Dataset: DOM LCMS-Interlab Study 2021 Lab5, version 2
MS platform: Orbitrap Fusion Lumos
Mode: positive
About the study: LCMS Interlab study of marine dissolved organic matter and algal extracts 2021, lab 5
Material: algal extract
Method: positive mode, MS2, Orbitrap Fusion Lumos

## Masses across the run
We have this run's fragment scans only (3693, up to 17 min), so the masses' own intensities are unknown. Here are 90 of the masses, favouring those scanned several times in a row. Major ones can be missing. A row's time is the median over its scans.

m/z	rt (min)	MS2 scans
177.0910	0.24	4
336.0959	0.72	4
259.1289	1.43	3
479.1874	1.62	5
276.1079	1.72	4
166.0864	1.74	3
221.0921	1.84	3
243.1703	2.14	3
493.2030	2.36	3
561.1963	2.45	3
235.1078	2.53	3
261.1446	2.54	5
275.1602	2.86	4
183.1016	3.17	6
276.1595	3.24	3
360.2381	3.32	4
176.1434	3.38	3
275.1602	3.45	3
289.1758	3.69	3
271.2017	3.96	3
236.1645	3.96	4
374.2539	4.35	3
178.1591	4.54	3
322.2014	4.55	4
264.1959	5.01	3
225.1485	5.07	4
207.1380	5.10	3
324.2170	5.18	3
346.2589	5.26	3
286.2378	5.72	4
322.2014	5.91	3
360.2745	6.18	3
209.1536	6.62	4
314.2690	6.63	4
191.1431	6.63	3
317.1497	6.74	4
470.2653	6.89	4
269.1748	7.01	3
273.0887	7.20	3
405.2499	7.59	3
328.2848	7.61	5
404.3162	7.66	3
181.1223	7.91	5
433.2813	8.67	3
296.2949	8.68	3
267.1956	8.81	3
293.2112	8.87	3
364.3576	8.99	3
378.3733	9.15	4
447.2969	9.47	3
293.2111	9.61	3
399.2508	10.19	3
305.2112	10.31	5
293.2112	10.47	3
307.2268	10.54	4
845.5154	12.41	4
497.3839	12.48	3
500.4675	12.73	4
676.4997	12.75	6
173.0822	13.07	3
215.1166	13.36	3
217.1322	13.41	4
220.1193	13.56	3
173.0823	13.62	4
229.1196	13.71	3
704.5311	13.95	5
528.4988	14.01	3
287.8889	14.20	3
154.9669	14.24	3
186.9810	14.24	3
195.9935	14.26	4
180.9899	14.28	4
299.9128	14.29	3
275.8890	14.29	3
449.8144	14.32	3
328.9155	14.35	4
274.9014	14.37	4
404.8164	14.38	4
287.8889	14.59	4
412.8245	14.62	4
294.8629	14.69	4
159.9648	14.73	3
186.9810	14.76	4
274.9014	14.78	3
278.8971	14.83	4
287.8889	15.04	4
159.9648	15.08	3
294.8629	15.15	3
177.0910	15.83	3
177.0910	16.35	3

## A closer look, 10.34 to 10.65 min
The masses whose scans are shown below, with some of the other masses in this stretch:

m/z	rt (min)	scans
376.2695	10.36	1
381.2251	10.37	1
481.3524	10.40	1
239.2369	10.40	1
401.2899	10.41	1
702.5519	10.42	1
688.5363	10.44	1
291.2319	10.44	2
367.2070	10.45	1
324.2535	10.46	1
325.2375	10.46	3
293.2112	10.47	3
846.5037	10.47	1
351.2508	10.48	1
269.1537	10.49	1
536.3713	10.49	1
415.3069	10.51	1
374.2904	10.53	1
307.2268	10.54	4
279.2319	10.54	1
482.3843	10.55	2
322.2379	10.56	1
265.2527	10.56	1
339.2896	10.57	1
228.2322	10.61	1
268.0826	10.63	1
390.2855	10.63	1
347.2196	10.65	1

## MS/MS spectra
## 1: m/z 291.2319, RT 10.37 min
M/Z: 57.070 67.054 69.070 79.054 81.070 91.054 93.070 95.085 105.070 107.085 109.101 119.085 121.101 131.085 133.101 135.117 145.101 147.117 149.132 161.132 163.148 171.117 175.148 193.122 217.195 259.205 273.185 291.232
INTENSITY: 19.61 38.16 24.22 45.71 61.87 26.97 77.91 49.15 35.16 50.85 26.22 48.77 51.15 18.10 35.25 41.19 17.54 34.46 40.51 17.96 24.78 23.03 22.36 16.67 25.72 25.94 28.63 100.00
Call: The ion is C19H31O2+. Class: Fatty Acyls.
Peaks: 57.070 C4H9+ | 67.054 C5H7+ | 69.070 C5H9+ | 79.054 C6H7+ | 81.070 C6H9+ | 91.054 C7H7+ | 93.070 C7H9+ | 95.085 C7H11+ | 105.070 C8H9+ | 107.085 C8H11+ | 109.101 C8H13+ | 119.085 C9H11+ | 121.101 C9H13+ | 131.085 C10H11+ | 133.101 C10H13+ | 135.117 C10H15+ | 145.101 C11H13+ | 147.117 C11H15+ | 149.132 C11H17+ | 161.132 C12H17+ | 163.148 C12H19+ | 175.148 C13H19+ | 193.122 C12H17O2+ loss of C7H14 | 217.195 C16H25+ loss of C3H6O2 | 259.205 C18H27O+ loss of CH4O | 291.232 precursor

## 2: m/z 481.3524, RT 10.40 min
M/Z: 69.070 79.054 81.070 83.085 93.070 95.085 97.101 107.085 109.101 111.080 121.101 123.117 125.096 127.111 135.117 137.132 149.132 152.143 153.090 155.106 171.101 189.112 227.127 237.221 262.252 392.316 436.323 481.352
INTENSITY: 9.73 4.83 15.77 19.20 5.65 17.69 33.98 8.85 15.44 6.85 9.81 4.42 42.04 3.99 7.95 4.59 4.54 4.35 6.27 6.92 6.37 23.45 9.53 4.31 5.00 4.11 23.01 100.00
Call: Best ion formula, uncertain: C28H49O6+.
Peaks: 69.070 C5H9+ | 79.054 C6H7+ | 81.070 C6H9+ | 83.085 C6H11+ | 93.070 C7H9+ | 95.085 C7H11+ | 97.101 C7H13+ | 107.085 C8H11+ | 109.101 C8H13+ | 111.080 C7H11O+ | 121.101 C9H13+ | 123.117 C9H15+ | 125.096 C8H13O+ | 127.111 C8H15O+ | 135.117 C10H15+ | 137.132 C10H17+ | 149.132 C11H17+ | 153.090 C9H13O2+ | 155.106 C9H15O2+ | 171.101 C9H15O3+ | 189.112 C9H17O4+ | 227.127 C12H19O4+ | 237.221 C16H29O+ | 481.352 precursor

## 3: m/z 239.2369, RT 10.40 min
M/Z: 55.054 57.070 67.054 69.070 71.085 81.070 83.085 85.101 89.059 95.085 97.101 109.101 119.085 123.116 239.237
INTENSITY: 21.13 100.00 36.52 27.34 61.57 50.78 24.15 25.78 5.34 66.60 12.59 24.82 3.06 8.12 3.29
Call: The ion is C16H31O+.
Peaks: 55.054 C4H7+ | 57.070 C4H9+ | 67.054 C5H7+ | 69.070 C5H9+ | 71.085 C5H11+ | 81.070 C6H9+ | 83.085 C6H11+ | 85.101 C6H13+ | 95.085 C7H11+ | 97.101 C7H13+ | 109.101 C8H13+ | 123.116 C9H15+ | 239.237 precursor

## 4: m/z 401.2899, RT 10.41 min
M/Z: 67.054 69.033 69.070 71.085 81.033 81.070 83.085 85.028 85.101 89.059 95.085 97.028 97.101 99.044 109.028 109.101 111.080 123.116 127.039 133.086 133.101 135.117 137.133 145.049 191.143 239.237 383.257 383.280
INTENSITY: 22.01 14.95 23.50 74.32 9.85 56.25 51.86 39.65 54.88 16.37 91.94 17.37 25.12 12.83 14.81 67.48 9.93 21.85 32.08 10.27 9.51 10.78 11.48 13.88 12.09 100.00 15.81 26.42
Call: The ion is C22H41O6+.
Peaks: 67.054 C5H7+ | 69.033 C4H5O+ | 69.070 C5H9+ | 71.085 C5H11+ | 81.033 C5H5O+ | 81.070 C6H9+ | 83.085 C6H11+ | 85.028 C4H5O2+ | 85.101 C6H13+ | 95.085 C7H11+ | 97.028 C5H5O2+ | 97.101 C7H13+ | 99.044 C5H7O2+ | 109.028 C6H5O2+ | 109.101 C8H13+ | 111.080 C7H11O+ | 123.116 C9H15+ | 127.039 C6H7O3+ | 133.101 C10H13+ | 135.117 C10H15+ | 137.133 C10H17+ | 145.049 C6H9O4+ | 191.143 C13H19O+ | 239.237 C16H31O+

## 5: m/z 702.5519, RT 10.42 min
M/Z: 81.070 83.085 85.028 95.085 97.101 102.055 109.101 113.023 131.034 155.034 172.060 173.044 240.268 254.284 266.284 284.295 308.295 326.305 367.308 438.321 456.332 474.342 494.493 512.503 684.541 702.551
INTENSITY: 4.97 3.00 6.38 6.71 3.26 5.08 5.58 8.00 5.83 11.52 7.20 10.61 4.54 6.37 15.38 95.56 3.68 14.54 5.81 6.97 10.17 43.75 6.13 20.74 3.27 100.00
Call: Best ion formula, uncertain: C39H76NO9+.
Peaks: 81.070 C6H9+ | 85.028 C4H5O2+ | 95.085 C7H11+ | 102.055 C4H8NO2+ | 109.101 C8H13+ | 113.023 C5H5O3+ | 131.034 C5H7O4+ | 155.034 C7H7O4+ | 172.060 C7H10NO4+ | 173.044 C7H9O5+ | 240.268 C16H34N+ | 254.284 C17H36N+ | 266.284 C18H36N+ | 284.295 C18H38NO+ | 326.305 C20H40NO2+ | 456.332 C25H46NO6+ | 474.342 C25H48NO7+ | 494.493 C32H64NO2+ | 512.503 C32H66NO3+ | 702.551 precursor

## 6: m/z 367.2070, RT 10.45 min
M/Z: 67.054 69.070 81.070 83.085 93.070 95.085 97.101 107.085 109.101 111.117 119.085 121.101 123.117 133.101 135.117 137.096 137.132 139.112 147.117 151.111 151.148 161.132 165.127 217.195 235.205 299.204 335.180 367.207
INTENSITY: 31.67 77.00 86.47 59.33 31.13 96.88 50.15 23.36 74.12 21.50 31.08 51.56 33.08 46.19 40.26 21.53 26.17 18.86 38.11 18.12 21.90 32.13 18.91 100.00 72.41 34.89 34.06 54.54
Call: Neutral losses: CH4O to 335.180. By mass alone: 165.127 C11H17O+, 161.132 C12H17+, 151.148 C11H19+, 151.111 C10H15O+, 147.117 C11H15+, 139.112 C9H15O+, 137.132 C10H17+, 137.096 C9H13O+, 135.117 C10H15+, 133.101 C10H13+, 123.117 C9H15+, 121.101 C9H13+, 119.085 C9H11+, 111.117 C8H15+, 109.101 C8H13+, 107.085 C8H11+, 97.101 C7H13+, 95.085 C7H11+, 93.070 C7H9+, 83.085 C6H11+, 81.070 C6H9+, 69.070 C5H9+, 67.054 C5H7+.

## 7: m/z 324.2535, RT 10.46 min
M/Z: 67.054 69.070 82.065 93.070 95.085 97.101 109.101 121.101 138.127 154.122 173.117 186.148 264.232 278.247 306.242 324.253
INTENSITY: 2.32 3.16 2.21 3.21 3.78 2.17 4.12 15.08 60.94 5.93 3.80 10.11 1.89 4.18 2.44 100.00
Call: The ion is C19H34NO3+.
Peaks: 69.070 C5H9+ | 93.070 C7H9+ | 95.085 C7H11+ | 109.101 C8H13+ | 121.101 C9H13+ | 138.127 C9H16N+ | 154.122 C9H16NO+ | 173.117 C9H17O3+ | 186.148 C10H20NO2+ | 278.247 C18H32NO+ loss of CH2O2 | 306.242 C19H32NO2+ loss of H2O | 324.253 precursor

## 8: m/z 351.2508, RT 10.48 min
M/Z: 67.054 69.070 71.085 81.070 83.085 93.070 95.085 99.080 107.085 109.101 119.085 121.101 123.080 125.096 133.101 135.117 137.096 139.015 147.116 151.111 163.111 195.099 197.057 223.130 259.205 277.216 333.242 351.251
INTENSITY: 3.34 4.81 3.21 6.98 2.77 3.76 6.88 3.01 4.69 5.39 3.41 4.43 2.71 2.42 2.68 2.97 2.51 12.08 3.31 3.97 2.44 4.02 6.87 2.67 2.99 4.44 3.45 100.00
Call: Ion C19H36NaO4+, likely [M+Na]+ of C19H36O4; structure open.
Peaks: 67.054 C5H7+ | 69.070 C5H9+ | 71.085 C5H11+ | 81.070 C6H9+ | 83.085 C6H11+ | 93.070 C7H9+ | 95.085 C7H11+ | 99.080 C6H11O+ | 107.085 C8H11+ | 109.101 C8H13+ | 119.085 C9H11+ | 121.101 C9H13+ | 123.080 C8H11O+ | 125.096 C8H13O+ | 133.101 C10H13+ | 135.117 C10H15+ | 137.096 C9H13O+ | 147.116 C11H15+ | 151.111 C10H15O+ | 163.111 C11H15O+ | 195.099 C9H16NaO3+ | 223.130 C11H20NaO3+ | 259.205 C18H27O+ | 277.216 C18H29O2+ | 351.251 precursor

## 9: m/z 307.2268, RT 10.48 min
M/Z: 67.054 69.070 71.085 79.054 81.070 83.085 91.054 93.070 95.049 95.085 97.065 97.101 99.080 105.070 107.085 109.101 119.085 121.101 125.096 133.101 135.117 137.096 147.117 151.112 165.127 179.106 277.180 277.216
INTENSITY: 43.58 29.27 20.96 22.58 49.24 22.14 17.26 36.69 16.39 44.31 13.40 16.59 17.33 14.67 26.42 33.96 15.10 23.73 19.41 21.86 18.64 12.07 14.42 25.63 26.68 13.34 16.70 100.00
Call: The ion is C19H31O3+.
Peaks: 67.054 C5H7+ | 69.070 C5H9+ | 71.085 C5H11+ | 79.054 C6H7+ | 81.070 C6H9+ | 83.085 C6H11+ | 91.054 C7H7+ | 93.070 C7H9+ | 95.049 C6H7O+ | 95.085 C7H11+ | 97.065 C6H9O+ | 97.101 C7H13+ | 99.080 C6H11O+ | 105.070 C8H9+ | 107.085 C8H11+ | 109.101 C8H13+ | 119.085 C9H11+ | 121.101 C9H13+ | 125.096 C8H13O+ | 133.101 C10H13+ | 135.117 C10H15+ | 137.096 C9H13O+ | 147.117 C11H15+ | 151.112 C10H15O+ | 165.127 C11H17O+ | 179.106 C11H15O2+ | 277.180 C17H25O3+ loss of C2H6 | 277.216 C18H29O2+ loss of CH2O

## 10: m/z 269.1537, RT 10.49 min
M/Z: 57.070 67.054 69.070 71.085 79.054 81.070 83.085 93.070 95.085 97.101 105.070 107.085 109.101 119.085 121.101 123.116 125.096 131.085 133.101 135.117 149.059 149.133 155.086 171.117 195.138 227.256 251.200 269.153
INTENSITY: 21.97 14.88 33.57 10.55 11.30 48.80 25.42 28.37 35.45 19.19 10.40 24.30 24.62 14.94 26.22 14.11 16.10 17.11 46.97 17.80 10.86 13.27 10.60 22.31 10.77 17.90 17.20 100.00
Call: The ion is C18H21O2+.
Peaks: 57.070 C4H9+ | 67.054 C5H7+ | 69.070 C5H9+ | 71.085 C5H11+ | 79.054 C6H7+ | 81.070 C6H9+ | 83.085 C6H11+ | 93.070 C7H9+ | 95.085 C7H11+ | 97.101 C7H13+ | 105.070 C8H9+ | 107.085 C8H11+ | 109.101 C8H13+ | 119.085 C9H11+ | 121.101 C9H13+ | 123.116 C9H15+ | 125.096 C8H13O+ | 131.085 C10H11+ | 133.101 C10H13+ | 135.117 C10H15+ | 149.059 C9H9O2+ | 149.133 C11H17+ | 155.086 C12H11+ | 171.117 C13H15+ loss of C5H6O2 | 269.153 precursor

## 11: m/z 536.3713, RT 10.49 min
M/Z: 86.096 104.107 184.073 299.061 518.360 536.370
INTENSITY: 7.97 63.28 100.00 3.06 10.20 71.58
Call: [M+H]+ of LPC 19:1, C27H54NO7P (rule-based lipid annotation).
Peaks: 86.096 C5H12N+ | 104.107 C5H14NO+ | 184.073 C5H15NO4P+ | 518.360 C27H53NO6P+ loss of H2O | 536.370 precursor

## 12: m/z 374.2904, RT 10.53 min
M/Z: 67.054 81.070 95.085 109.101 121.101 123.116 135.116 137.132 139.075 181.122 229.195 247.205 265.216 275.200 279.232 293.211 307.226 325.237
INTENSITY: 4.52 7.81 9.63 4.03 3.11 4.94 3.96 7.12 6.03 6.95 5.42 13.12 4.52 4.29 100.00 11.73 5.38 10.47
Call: Ion C20H40NO5+, likely [M+NH4]+ of C20H36O5; structure open.
Peaks: 67.054 C5H7+ | 81.070 C6H9+ | 95.085 C7H11+ | 109.101 C8H13+ | 123.116 C9H15+ | 137.132 C10H17+ | 139.075 C8H11O2+ | 181.122 C11H17O2+ | 229.195 C17H25+ | 247.205 C17H27O+ | 265.216 C17H29O2+ | 275.200 C18H27O2+ | 279.232 C18H31O2+ | 293.211 C18H29O3+ | 307.226 C19H31O3+ | 325.237 C19H33O4+

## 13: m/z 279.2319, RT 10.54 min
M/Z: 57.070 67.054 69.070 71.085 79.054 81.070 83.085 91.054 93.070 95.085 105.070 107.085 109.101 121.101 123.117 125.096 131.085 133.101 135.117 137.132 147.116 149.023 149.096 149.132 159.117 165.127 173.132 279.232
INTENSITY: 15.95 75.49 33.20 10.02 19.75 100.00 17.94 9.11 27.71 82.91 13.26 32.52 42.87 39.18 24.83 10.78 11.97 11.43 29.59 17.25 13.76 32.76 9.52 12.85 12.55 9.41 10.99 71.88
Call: The ion is C18H31O2+.
Peaks: 57.070 C4H9+ | 67.054 C5H7+ | 69.070 C5H9+ | 71.085 C5H11+ | 79.054 C6H7+ | 81.070 C6H9+ | 83.085 C6H11+ | 91.054 C7H7+ | 93.070 C7H9+ | 95.085 C7H11+ | 105.070 C8H9+ | 107.085 C8H11+ | 109.101 C8H13+ | 121.101 C9H13+ | 123.117 C9H15+ | 125.096 C8H13O+ | 131.085 C10H11+ | 133.101 C10H13+ | 135.117 C10H15+ | 137.132 C10H17+ | 147.116 C11H15+ | 149.096 C10H13O+ | 149.132 C11H17+ | 165.127 C11H17O+ | 279.232 precursor

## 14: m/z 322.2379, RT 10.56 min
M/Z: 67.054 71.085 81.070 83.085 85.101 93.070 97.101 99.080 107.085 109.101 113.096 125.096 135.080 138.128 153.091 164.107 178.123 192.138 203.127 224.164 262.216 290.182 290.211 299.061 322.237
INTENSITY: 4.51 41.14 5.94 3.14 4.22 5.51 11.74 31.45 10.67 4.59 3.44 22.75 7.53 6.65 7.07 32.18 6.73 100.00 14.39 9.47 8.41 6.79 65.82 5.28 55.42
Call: Ion C19H32NO3+, likely [M+H]+ of C19H31NO3; structure open. Class: Organooxygen compounds.
Peaks: 67.054 C5H7+ | 71.085 C5H11+ | 81.070 C6H9+ | 85.101 C6H13+ | 93.070 C7H9+ | 97.101 C7H13+ | 99.080 C6H11O+ | 107.085 C8H11+ | 109.101 C8H13+ | 125.096 C8H13O+ | 135.080 C9H11O+ | 138.128 C9H16N+ | 153.091 C9H13O2+ | 164.107 C10H14NO+ | 178.123 C11H16NO+ | 192.138 C12H18NO+ | 224.164 C13H22NO2+ loss of C6H10O | 262.216 C17H28NO+ loss of C2H4O2 | 290.211 C18H28NO2+ loss of CH4O | 322.237 precursor

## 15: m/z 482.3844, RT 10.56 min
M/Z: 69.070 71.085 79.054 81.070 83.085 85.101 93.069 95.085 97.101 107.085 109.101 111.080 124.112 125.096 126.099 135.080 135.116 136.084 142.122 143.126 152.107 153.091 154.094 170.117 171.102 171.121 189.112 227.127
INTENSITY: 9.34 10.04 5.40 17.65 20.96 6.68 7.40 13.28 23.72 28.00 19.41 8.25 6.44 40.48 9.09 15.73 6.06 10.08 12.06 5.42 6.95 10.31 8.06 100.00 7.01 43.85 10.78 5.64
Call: Best ion formula, uncertain: C28H52NO5+. This ion alone may not settle the call.
Peaks: 69.070 C5H9+ | 71.085 C5H11+ | 79.054 C6H7+ | 81.070 C6H9+ | 83.085 C6H11+ | 85.101 C6H13+ | 93.069 C7H9+ | 95.085 C7H11+ | 97.101 C7H13+ | 107.085 C8H11+ | 109.101 C8H13+ | 111.080 C7H11O+ | 124.112 C8H14N+ | 125.096 C8H13O+ | 135.080 C9H11O+ | 135.116 C10H15+ | 142.122 C8H16NO+ | 152.107 C9H14NO+ | 153.091 C9H13O2+ | 170.117 C9H16NO2+ | 171.102 C9H15O3+ | 189.112 C9H17O4+ | 227.127 C12H19O4+

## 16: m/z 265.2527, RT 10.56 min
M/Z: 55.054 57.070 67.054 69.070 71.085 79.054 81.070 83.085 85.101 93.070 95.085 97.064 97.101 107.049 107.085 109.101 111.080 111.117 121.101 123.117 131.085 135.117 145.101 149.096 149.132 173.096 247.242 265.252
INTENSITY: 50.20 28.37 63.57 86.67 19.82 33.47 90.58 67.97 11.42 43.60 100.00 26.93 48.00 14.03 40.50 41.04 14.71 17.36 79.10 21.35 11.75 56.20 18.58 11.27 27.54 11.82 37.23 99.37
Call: The ion is C18H33O+. Class: Fatty Acyls.
Peaks: 55.054 C4H7+ | 57.070 C4H9+ | 67.054 C5H7+ | 69.070 C5H9+ | 71.085 C5H11+ | 79.054 C6H7+ | 81.070 C6H9+ | 83.085 C6H11+ | 85.101 C6H13+ | 93.070 C7H9+ | 95.085 C7H11+ | 97.064 C6H9O+ | 97.101 C7H13+ | 107.085 C8H11+ | 109.101 C8H13+ | 111.080 C7H11O+ | 111.117 C8H15+ | 121.101 C9H13+ | 123.117 C9H15+ | 135.117 C10H15+ | 149.132 C11H17+ | 247.242 C18H31+ loss of H2O | 265.252 precursor

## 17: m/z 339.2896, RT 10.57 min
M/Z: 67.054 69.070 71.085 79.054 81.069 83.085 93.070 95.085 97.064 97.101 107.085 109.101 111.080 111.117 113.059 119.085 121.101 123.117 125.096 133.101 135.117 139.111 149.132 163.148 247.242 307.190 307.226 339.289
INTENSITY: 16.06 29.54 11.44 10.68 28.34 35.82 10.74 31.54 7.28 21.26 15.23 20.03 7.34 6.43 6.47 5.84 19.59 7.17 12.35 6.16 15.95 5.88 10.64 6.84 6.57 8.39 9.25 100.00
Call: The ion is C21H39O3+. Class: Glycerolipids.
Peaks: 67.054 C5H7+ | 69.070 C5H9+ | 71.085 C5H11+ | 79.054 C6H7+ | 81.069 C6H9+ | 83.085 C6H11+ | 93.070 C7H9+ | 95.085 C7H11+ | 97.064 C6H9O+ | 97.101 C7H13+ | 107.085 C8H11+ | 109.101 C8H13+ | 111.080 C7H11O+ | 111.117 C8H15+ | 113.059 C6H9O2+ | 119.085 C9H11+ | 121.101 C9H13+ | 123.117 C9H15+ | 125.096 C8H13O+ | 133.101 C10H13+ | 135.117 C10H15+ | 139.111 C9H15O+ | 149.132 C11H17+ | 163.148 C12H19+ | 247.242 C18H31+ loss of C3H8O3 | 339.289 precursor

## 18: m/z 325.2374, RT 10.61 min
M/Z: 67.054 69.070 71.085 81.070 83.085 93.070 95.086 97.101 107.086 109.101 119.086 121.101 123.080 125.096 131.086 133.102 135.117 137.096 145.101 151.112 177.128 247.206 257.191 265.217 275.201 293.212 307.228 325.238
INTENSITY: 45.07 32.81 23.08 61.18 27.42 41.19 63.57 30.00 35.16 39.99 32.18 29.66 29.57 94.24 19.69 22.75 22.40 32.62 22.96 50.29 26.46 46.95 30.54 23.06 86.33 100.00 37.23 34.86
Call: Ion C19H33O4+, likely [M+H]+ of C19H32O4; structure open. Class: Fatty Acyls.
Peaks: 67.054 C5H7+ | 69.070 C5H9+ | 71.085 C5H11+ | 81.070 C6H9+ | 83.085 C6H11+ | 93.070 C7H9+ | 95.086 C7H11+ | 97.101 C7H13+ | 107.086 C8H11+ | 109.101 C8H13+ | 119.086 C9H11+ | 121.101 C9H13+ | 123.080 C8H11O+ | 125.096 C8H13O+ | 131.086 C10H11+ | 133.102 C10H13+ | 135.117 C10H15+ | 137.096 C9H13O+ | 145.101 C11H13+ | 151.112 C10H15O+ | 177.128 C12H17O+ | 247.206 C17H27O+ loss of C2H6O3 | 325.238 precursor

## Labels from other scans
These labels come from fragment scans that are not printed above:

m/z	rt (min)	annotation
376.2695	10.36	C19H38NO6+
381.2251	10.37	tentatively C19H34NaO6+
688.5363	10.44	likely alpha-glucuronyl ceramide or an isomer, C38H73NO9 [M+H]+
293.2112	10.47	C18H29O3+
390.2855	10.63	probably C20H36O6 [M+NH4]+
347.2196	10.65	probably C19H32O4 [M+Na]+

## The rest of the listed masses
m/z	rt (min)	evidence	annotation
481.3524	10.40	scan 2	tentatively C28H49O6+
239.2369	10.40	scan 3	C16H31O+
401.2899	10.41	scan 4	C22H41O6+
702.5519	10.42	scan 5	tentatively C39H76NO9+
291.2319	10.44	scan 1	C19H31O2+
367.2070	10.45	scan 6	unknown
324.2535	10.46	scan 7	C19H34NO3+
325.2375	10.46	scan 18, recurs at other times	probably C19H32O4 [M+H]+ (perhaps background, or a peak's tail)
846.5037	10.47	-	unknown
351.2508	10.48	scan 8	probably C19H36O4 [M+Na]+
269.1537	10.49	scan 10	C18H21O2+
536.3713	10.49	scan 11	LPC 19:1, C27H54NO7P [M+H]+
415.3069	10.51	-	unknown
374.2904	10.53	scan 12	probably C20H36O5 [M+NH4]+
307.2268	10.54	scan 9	C19H31O3+
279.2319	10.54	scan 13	C18H31O2+
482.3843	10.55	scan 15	tentatively C28H52NO5+
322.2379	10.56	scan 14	probably C19H31NO3 [M+H]+
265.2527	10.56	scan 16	C18H33O+
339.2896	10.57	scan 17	C21H39O3+
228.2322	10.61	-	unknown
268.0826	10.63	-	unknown